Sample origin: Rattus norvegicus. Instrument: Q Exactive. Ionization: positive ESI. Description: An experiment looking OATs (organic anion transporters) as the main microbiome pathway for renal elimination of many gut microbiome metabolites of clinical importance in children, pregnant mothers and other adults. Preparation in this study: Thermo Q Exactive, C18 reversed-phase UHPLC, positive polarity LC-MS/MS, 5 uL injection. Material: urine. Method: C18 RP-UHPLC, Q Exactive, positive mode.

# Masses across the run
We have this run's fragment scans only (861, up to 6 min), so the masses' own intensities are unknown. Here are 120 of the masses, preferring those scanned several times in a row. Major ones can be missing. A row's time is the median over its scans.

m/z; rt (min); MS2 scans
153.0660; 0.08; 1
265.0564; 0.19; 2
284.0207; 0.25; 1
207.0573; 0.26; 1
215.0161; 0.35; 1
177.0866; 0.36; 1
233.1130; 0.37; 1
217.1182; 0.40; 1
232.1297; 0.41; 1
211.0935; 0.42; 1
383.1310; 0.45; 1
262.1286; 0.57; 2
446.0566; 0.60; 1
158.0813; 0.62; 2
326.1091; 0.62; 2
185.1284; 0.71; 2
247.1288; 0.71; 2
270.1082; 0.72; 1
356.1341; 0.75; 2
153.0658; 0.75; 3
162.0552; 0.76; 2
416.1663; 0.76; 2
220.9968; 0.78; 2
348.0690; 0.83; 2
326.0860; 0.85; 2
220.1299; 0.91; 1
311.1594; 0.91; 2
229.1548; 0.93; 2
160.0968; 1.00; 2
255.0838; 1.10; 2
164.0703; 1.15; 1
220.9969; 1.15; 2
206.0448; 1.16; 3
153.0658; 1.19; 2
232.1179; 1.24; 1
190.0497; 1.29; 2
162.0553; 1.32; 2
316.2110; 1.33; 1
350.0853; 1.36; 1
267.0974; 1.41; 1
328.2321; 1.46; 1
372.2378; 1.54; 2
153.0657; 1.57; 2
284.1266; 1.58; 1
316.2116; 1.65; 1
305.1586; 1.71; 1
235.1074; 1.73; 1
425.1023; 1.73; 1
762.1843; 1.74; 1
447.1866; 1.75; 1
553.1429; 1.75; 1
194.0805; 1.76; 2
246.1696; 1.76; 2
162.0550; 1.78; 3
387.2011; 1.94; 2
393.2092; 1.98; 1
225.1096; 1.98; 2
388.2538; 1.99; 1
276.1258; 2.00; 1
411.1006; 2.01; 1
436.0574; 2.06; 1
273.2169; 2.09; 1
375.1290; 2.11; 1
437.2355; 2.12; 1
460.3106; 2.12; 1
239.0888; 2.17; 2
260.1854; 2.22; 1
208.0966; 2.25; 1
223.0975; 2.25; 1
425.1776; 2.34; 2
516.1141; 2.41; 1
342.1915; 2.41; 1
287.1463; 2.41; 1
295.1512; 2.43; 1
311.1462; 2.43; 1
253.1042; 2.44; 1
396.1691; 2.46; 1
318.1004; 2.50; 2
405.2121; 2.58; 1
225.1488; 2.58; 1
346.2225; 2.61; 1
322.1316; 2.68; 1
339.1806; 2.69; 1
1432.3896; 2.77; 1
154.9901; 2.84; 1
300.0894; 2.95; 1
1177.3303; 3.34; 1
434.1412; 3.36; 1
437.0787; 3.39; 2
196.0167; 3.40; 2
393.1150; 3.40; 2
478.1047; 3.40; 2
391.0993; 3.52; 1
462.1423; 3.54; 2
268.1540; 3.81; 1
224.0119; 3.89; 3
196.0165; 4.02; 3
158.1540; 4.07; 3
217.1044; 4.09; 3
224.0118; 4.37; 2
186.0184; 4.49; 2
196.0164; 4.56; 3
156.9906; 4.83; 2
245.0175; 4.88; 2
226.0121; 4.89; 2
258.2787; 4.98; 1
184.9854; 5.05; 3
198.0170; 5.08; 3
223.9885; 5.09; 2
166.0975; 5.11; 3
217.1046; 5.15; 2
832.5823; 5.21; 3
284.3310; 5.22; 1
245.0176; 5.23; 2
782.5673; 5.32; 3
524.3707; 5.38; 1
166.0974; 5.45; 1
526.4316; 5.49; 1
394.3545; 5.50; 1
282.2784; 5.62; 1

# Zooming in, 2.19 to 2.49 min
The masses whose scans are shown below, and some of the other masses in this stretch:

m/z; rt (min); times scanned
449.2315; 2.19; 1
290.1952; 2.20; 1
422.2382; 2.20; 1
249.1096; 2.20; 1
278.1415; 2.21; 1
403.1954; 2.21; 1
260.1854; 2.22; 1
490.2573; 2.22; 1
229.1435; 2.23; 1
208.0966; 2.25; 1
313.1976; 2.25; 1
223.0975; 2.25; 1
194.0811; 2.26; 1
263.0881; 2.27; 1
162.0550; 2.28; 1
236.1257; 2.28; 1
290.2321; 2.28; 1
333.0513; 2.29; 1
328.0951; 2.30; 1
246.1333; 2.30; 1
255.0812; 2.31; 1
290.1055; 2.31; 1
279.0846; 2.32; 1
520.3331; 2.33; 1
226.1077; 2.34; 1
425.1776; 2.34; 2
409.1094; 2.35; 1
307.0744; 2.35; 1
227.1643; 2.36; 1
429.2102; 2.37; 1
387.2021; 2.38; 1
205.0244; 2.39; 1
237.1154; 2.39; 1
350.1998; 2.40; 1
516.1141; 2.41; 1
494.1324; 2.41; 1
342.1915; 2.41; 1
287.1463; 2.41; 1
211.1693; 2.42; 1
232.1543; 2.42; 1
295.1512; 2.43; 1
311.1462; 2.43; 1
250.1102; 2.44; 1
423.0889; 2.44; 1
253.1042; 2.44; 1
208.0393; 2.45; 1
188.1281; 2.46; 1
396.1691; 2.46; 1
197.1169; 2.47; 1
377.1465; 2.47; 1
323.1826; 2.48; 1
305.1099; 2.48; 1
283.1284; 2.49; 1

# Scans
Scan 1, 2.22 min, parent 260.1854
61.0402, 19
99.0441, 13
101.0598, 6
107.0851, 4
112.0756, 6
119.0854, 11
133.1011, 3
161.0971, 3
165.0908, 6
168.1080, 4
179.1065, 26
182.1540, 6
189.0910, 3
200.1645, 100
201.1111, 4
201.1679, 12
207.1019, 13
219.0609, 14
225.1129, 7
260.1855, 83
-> Ion formula probably C13H26NO4+. Estimated probability 0.65.
Fragment ions: 99.0441 C5H7O2+ | 101.0598 C5H9O2+ | 112.0756 C6H10NO+ | 119.0854 C9H11+ | 165.0908 C10H13O2+ | 179.1065 C11H15O2+ | 182.1540 C11H20NO+ (loss of C2H6O3) | 200.1645 C11H22NO2+ (loss of C2H4O2) | 260.1855 C13H26NO4+ precursor

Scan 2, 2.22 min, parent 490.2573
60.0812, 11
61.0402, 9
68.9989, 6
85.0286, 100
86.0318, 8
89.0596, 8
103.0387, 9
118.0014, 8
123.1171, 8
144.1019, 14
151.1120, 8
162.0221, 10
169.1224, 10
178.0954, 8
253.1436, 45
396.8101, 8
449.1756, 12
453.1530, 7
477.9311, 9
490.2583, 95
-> By mass alone: 169.1224 C10H17O2+, 151.1120 C10H15O+, 144.1019 C7H14NO2+, 123.1171 C9H15+, 103.0387 C4H7O3+, 89.0596 C4H9O2+, 85.0286 C4H5O2+, 60.0812 C3H10N+. Candidate ion formulas, none certain: C22H40N3O7S+ 0.16.

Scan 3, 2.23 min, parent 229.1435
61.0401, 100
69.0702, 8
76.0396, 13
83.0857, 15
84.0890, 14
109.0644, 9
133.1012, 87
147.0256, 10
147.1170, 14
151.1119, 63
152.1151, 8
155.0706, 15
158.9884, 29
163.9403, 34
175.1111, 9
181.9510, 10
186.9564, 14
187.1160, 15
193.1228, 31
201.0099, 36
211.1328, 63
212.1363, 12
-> Ion formula probably C12H21O4+. Estimated probability 0.87.
Fragment ions: 69.0702 C5H9+ | 83.0857 C6H11+ | 109.0644 C7H9O+ | 133.1012 C10H13+ | 147.1170 C11H15+ | 151.1119 C10H15O+ (loss of C2H6O3) | 155.0706 C8H11O3+ (loss of C4H10O) | 175.1111 C12H15O+ (loss of 3 H2O) | 193.1228 C12H17O2+ (loss of 2 H2O) | 211.1328 C12H19O3+ (loss of H2O)
Structure candidates for C12H20O4 [M+H]+, most likely first: 12-hydroxy-9,10-dihydrojasmonic acid, O=C(O)CC1CCC(=O)C1CCCCCO (0.10) | 11-hydroxy-9,10-dihydrojasmonic acid, CC(O)CCCC1C(=O)CCC1CC(=O)O (0.06) | methyl 8,8-dimethyl-1,4-dioxaspiro[4.5]decane-6-carboxylate, COC(=O)C1CC(C)(C)CCC12OCCO2 (0.03) | something else (0.81)

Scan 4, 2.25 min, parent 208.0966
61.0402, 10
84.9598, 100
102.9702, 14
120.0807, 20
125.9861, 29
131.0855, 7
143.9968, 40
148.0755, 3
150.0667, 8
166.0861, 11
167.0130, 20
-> Likely calcium adduct ion: CaC5H18N3O3+. Estimated probability 0.67.

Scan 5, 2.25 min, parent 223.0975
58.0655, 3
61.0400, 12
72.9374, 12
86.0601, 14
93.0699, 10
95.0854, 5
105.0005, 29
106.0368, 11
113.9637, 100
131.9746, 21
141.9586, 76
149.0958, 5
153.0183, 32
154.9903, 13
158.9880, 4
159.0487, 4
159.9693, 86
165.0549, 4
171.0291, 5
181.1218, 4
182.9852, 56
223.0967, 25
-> By mass alone: 93.0699 C7H9+, 86.0601 C4H8NO+.

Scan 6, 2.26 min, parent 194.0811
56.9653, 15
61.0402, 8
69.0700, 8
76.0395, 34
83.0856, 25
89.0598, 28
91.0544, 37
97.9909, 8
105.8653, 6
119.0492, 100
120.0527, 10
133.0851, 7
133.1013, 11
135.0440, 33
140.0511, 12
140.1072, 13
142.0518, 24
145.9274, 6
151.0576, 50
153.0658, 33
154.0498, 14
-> C10H12NO3+; most likely C10H11NO3 as [M+H]+. No structure assigned. Estimated probability 0.88.
Fragment ions: 69.0700 C5H9+ | 76.0395 C2H6NO2+ | 89.0598 C4H9O2+ | 91.0544 C7H7+ | 119.0492 C8H7O+ (loss of C2H5NO2) | 135.0440 C8H7O2+ (loss of C2H5NO) | 154.0498 C7H8NO3+ (loss of C3H4)
Structure candidates for C10H11NO3 [M+H]+, most likely first: 3-Methylhippuric acid, Cc1cccc(C(=O)NCC(=O)O)c1 (0.23) | 4-Methylhippuric acid, Cc1ccc(C(=O)NCC(=O)O)cc1 (0.11) | 2-Methylhippuric Acid, Cc1ccccc1C(=O)NCC(=O)O (0.05) | something else (0.61)

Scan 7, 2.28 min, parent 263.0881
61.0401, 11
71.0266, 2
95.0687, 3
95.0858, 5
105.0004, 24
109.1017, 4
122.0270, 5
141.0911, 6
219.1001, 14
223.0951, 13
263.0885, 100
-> By mass alone: 141.0911 C8H13O2+, 109.1017 C8H13+, 95.0858 C7H11+.

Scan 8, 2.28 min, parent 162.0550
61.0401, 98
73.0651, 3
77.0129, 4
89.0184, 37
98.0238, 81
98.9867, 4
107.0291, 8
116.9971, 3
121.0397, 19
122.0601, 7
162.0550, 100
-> Ion formula C9H8NO2+; adduct and structure open. This ion alone may not settle the call.

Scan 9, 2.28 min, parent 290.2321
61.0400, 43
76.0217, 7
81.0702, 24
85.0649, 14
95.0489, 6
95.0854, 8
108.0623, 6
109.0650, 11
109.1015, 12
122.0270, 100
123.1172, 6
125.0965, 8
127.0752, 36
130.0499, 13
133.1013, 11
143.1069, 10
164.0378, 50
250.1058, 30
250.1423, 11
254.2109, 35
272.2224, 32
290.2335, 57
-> Losses from the precursor: H2O to 272.2224, 2 H2O to 254.2109. By mass alone: 143.1069 C8H15O2+, 85.0649 C5H9O+, 81.0702 C6H9+.

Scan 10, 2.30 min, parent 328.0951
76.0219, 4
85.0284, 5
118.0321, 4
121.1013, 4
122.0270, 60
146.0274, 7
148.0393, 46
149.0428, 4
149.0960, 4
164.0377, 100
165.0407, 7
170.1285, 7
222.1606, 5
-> C13H18N3O5S+; most likely C13H14N2O5S as [M+NH4]+. No structure assigned. This ion alone may not settle the call. Estimated probability 0.82.
Fragment ions: 85.0284 C4H5O2+ | 118.0321 C4H8NOS+ | 121.1013 C9H13+ | 122.0270 C3H8NO2S+ | 146.0274 C5H8NO2S+ | 148.0393 C8H6NO2+ | 164.0377 C5H10NO3S+

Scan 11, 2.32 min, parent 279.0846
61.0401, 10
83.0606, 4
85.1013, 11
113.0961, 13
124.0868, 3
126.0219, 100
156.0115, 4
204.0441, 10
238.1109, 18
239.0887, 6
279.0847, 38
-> By mass alone: 113.0961 C7H13O+, 85.1013 C6H13+.

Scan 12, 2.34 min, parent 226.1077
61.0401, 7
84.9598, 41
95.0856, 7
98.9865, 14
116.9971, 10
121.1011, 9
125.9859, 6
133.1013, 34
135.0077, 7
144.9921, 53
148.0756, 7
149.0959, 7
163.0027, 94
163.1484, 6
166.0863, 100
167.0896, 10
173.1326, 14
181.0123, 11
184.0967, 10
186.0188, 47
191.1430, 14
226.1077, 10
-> Losses from the precursor: C2H4O2 to 166.0863. By mass alone: 149.0959 C10H13O+, 121.1011 C9H13+, 95.0856 C7H11+.

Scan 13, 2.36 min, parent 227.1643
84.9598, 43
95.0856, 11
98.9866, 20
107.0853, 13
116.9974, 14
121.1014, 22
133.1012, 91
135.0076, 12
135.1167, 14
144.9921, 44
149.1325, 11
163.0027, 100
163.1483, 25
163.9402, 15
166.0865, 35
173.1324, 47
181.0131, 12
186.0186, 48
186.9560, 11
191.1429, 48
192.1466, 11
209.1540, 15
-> C13H23O3+; most likely C13H22O3 as [M+H]+. No structure assigned. Some main peaks are unassigned, so the spectrum may be mixed.

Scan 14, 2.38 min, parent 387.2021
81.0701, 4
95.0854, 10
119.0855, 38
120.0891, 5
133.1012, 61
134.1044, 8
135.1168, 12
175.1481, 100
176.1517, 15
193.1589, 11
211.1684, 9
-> C19H31O8+; most likely C19H30O8 as [M+H]+. No structure assigned. Estimated probability 0.83.
Fragment ions: 81.0701 C6H9+ | 95.0854 C7H11+ | 119.0855 C9H11+ | 133.1012 C10H13+ | 135.1168 C10H15+ | 175.1481 C13H19+ | 193.1589 C13H21O+ | 211.1684 C13H23O2+

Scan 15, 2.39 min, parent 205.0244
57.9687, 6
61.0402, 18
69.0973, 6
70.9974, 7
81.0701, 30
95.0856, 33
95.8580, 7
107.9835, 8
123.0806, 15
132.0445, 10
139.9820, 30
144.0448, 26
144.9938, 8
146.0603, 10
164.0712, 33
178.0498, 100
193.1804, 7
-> By mass alone: 81.0701 C6H9+.

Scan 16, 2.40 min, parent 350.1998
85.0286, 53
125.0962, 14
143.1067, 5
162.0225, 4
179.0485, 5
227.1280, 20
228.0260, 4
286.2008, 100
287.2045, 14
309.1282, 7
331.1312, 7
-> Ion formula probably C16H32NO5S+. Estimated probability 0.52.
Fragment ions: 85.0286 C4H5O2+ | 125.0962 C8H13O+ | 143.1067 C8H15O2+ | 227.1280 C12H19O4+ | 286.2008 C15H28NO4+ (loss of CH4OS)

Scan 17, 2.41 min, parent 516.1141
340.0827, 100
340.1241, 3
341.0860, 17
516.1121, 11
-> Losses from the precursor: C6H8O6 to 340.0827. Candidate ion formulas, none certain: C16H28N3O12P2+ 0.89. If right, neutral C16H27N3O12P2, [M+H]+.

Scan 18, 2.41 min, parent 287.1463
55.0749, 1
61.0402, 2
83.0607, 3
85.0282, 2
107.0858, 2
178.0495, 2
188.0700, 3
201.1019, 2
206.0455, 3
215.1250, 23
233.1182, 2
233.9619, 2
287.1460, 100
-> By mass alone: 107.0858 C8H11+, 85.0282 C4H5O2+, 83.0607 C4H7N2+.

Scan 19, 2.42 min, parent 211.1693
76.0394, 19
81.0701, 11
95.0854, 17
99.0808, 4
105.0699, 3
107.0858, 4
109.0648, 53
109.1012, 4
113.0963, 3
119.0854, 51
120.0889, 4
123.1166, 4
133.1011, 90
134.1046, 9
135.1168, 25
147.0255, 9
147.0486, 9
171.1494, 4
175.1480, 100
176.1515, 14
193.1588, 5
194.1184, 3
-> C13H23O2+; most likely C13H22O2 as [M+H]+. No structure assigned. Estimated probability 0.89.
Fragment ions: 81.0701 C6H9+ | 95.0854 C7H11+ | 107.0858 C8H11+ | 109.0648 C7H9O+ | 123.1166 C9H15+ (loss of C4H8O2) | 133.1011 C10H13+ | 135.1168 C10H15+ (loss of C3H8O2) | 175.1480 C13H19+ (loss of 2 H2O) | 193.1588 C13H21O+ (loss of H2O)

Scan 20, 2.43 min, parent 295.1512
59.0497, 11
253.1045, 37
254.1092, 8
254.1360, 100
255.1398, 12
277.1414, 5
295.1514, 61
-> Ion formula probably C14H24NaO5+. This ion alone may not settle the call.

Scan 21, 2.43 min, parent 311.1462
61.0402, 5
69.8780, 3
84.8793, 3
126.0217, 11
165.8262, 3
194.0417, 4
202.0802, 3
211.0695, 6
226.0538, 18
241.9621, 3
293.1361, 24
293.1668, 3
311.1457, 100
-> Ion formula probably C14H24NaO6+.

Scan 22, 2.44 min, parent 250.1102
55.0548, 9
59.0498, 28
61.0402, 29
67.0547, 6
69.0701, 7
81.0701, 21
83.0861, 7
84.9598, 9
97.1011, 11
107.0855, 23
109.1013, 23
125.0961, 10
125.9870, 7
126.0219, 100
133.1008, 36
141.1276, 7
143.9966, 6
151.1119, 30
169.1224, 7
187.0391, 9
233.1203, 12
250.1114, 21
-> Tentatively the lipid FA 8:1 amide of taurine (C10H19NO4S, [M+H]+). Estimated probability 0.75.
Fragment ions: 55.0548 C4H7+ | 59.0498 C3H7O+ | 67.0547 C5H7+ | 69.0701 C5H9+ | 81.0701 C6H9+ | 83.0861 C6H11+ | 97.1011 C7H13+ | 107.0855 C8H11+ | 109.1013 C8H13+ | 125.0961 C8H13O+ | 126.0219 C2H8NO3S+ | 133.1008 C10H13+ | 141.1276 C9H17O+ | 151.1119 C10H15O+ | 169.1224 C10H17O2+ (loss of H3NO2S) | 250.1114 C10H20NO4S+ precursor

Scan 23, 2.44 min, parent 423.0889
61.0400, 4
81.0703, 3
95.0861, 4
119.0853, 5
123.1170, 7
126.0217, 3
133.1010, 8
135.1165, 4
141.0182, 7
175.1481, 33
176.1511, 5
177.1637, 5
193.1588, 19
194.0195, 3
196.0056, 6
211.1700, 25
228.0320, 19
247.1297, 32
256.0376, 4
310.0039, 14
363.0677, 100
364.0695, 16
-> Losses from the precursor: C2H4O2 to 363.0677. Candidate ion formulas, none certain: C15H23N2O8S2+ 0.63. Assuming C15H23N2O8S2+: assigned product ions: 363.0677 C13H19N2O6S2+, 310.0039 C9H12NO7S2+, 228.0320 C9H10NO4S+, 211.1700 C13H23O2+, 196.0056 C8H6NO3S+, 193.1588 C13H21O+, 177.1637 C13H21+, 175.1481 C13H19+, 141.0182 C6H5O4+, 135.1165 C10H15+, 133.1010 C10H13+, 123.1170 C9H15+, 119.0853 C9H11+.

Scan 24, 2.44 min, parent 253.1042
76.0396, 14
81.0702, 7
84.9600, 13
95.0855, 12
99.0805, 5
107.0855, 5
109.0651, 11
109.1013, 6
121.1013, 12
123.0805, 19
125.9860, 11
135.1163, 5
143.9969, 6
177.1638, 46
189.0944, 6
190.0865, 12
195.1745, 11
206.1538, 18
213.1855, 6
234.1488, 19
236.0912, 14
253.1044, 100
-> Ion formula probably C11H18NaO5+. This spectrum alone may not be enough to confirm it.

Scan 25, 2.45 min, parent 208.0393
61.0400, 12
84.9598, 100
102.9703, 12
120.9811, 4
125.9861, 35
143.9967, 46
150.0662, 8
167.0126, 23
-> Likely calcium adduct ion: CaC7H10N3O2+. Estimated probability 0.60.

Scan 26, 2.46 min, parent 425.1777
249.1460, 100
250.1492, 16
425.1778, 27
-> Ion formula probably C19H30NaO9+. Estimated probability 0.74.
Fragment ions: 249.1460 C13H22NaO3+ | 425.1778 C19H30NaO9+ precursor

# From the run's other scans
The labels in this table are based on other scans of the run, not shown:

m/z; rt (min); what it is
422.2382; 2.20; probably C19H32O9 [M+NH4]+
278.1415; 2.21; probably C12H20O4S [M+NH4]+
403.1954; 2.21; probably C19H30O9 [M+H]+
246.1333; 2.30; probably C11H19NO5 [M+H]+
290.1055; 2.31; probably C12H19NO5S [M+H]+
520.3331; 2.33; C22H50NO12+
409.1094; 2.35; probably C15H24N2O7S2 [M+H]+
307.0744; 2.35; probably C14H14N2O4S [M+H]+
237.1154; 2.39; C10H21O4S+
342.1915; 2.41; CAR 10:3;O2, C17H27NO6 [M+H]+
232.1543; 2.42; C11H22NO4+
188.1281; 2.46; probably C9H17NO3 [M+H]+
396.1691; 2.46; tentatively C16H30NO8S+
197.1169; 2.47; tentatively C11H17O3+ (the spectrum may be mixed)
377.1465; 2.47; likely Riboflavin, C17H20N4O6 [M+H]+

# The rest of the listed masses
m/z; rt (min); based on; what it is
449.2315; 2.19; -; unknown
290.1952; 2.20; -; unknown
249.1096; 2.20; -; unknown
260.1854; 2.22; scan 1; tentatively C13H26NO4+
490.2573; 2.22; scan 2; unknown
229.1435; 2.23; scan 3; tentatively C12H21O4+
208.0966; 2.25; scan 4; probably a calcium adduct ion
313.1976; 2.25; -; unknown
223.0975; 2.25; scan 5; unknown
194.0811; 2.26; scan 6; probably C10H11NO3 [M+H]+
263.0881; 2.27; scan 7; unknown
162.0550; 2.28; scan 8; probably C9H8NO2+
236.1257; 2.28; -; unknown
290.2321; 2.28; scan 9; unknown
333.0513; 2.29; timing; probably [M+Na]+ of the molecule that gives 328.0951 (C13H14N2O5S)
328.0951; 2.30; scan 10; probably C13H14N2O5S [M+NH4]+
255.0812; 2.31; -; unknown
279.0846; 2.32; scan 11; unknown
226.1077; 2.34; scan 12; unknown
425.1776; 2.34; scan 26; tentatively C19H30NaO9+
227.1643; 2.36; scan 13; probably C13H22O3 [M+H]+ (the spectrum may be mixed)
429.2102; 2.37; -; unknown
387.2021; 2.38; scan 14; probably C19H30O8 [M+H]+
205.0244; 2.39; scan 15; unknown
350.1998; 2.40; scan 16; tentatively C16H32NO5S+
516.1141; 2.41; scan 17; unknown
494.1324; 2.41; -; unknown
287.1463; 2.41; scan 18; unknown
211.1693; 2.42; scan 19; probably C13H22O2 [M+H]+
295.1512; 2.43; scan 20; tentatively C14H24NaO5+
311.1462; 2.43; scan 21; tentatively C14H24NaO6+
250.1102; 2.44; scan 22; tentatively FA 8:1 amide of taurine, C10H19NO4S [M+H]+
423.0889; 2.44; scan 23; unknown
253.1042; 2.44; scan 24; tentatively C11H18NaO5+
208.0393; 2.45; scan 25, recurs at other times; probably a calcium adduct ion (perhaps background, or a peak's tail)
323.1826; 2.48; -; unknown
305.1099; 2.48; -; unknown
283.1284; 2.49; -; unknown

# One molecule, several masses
- At 2.30 min, 2 masses probably come from one molecule, C13H14N2O5S: 328.0951 [M+NH4]+ and 333.0513 [M+Na]+.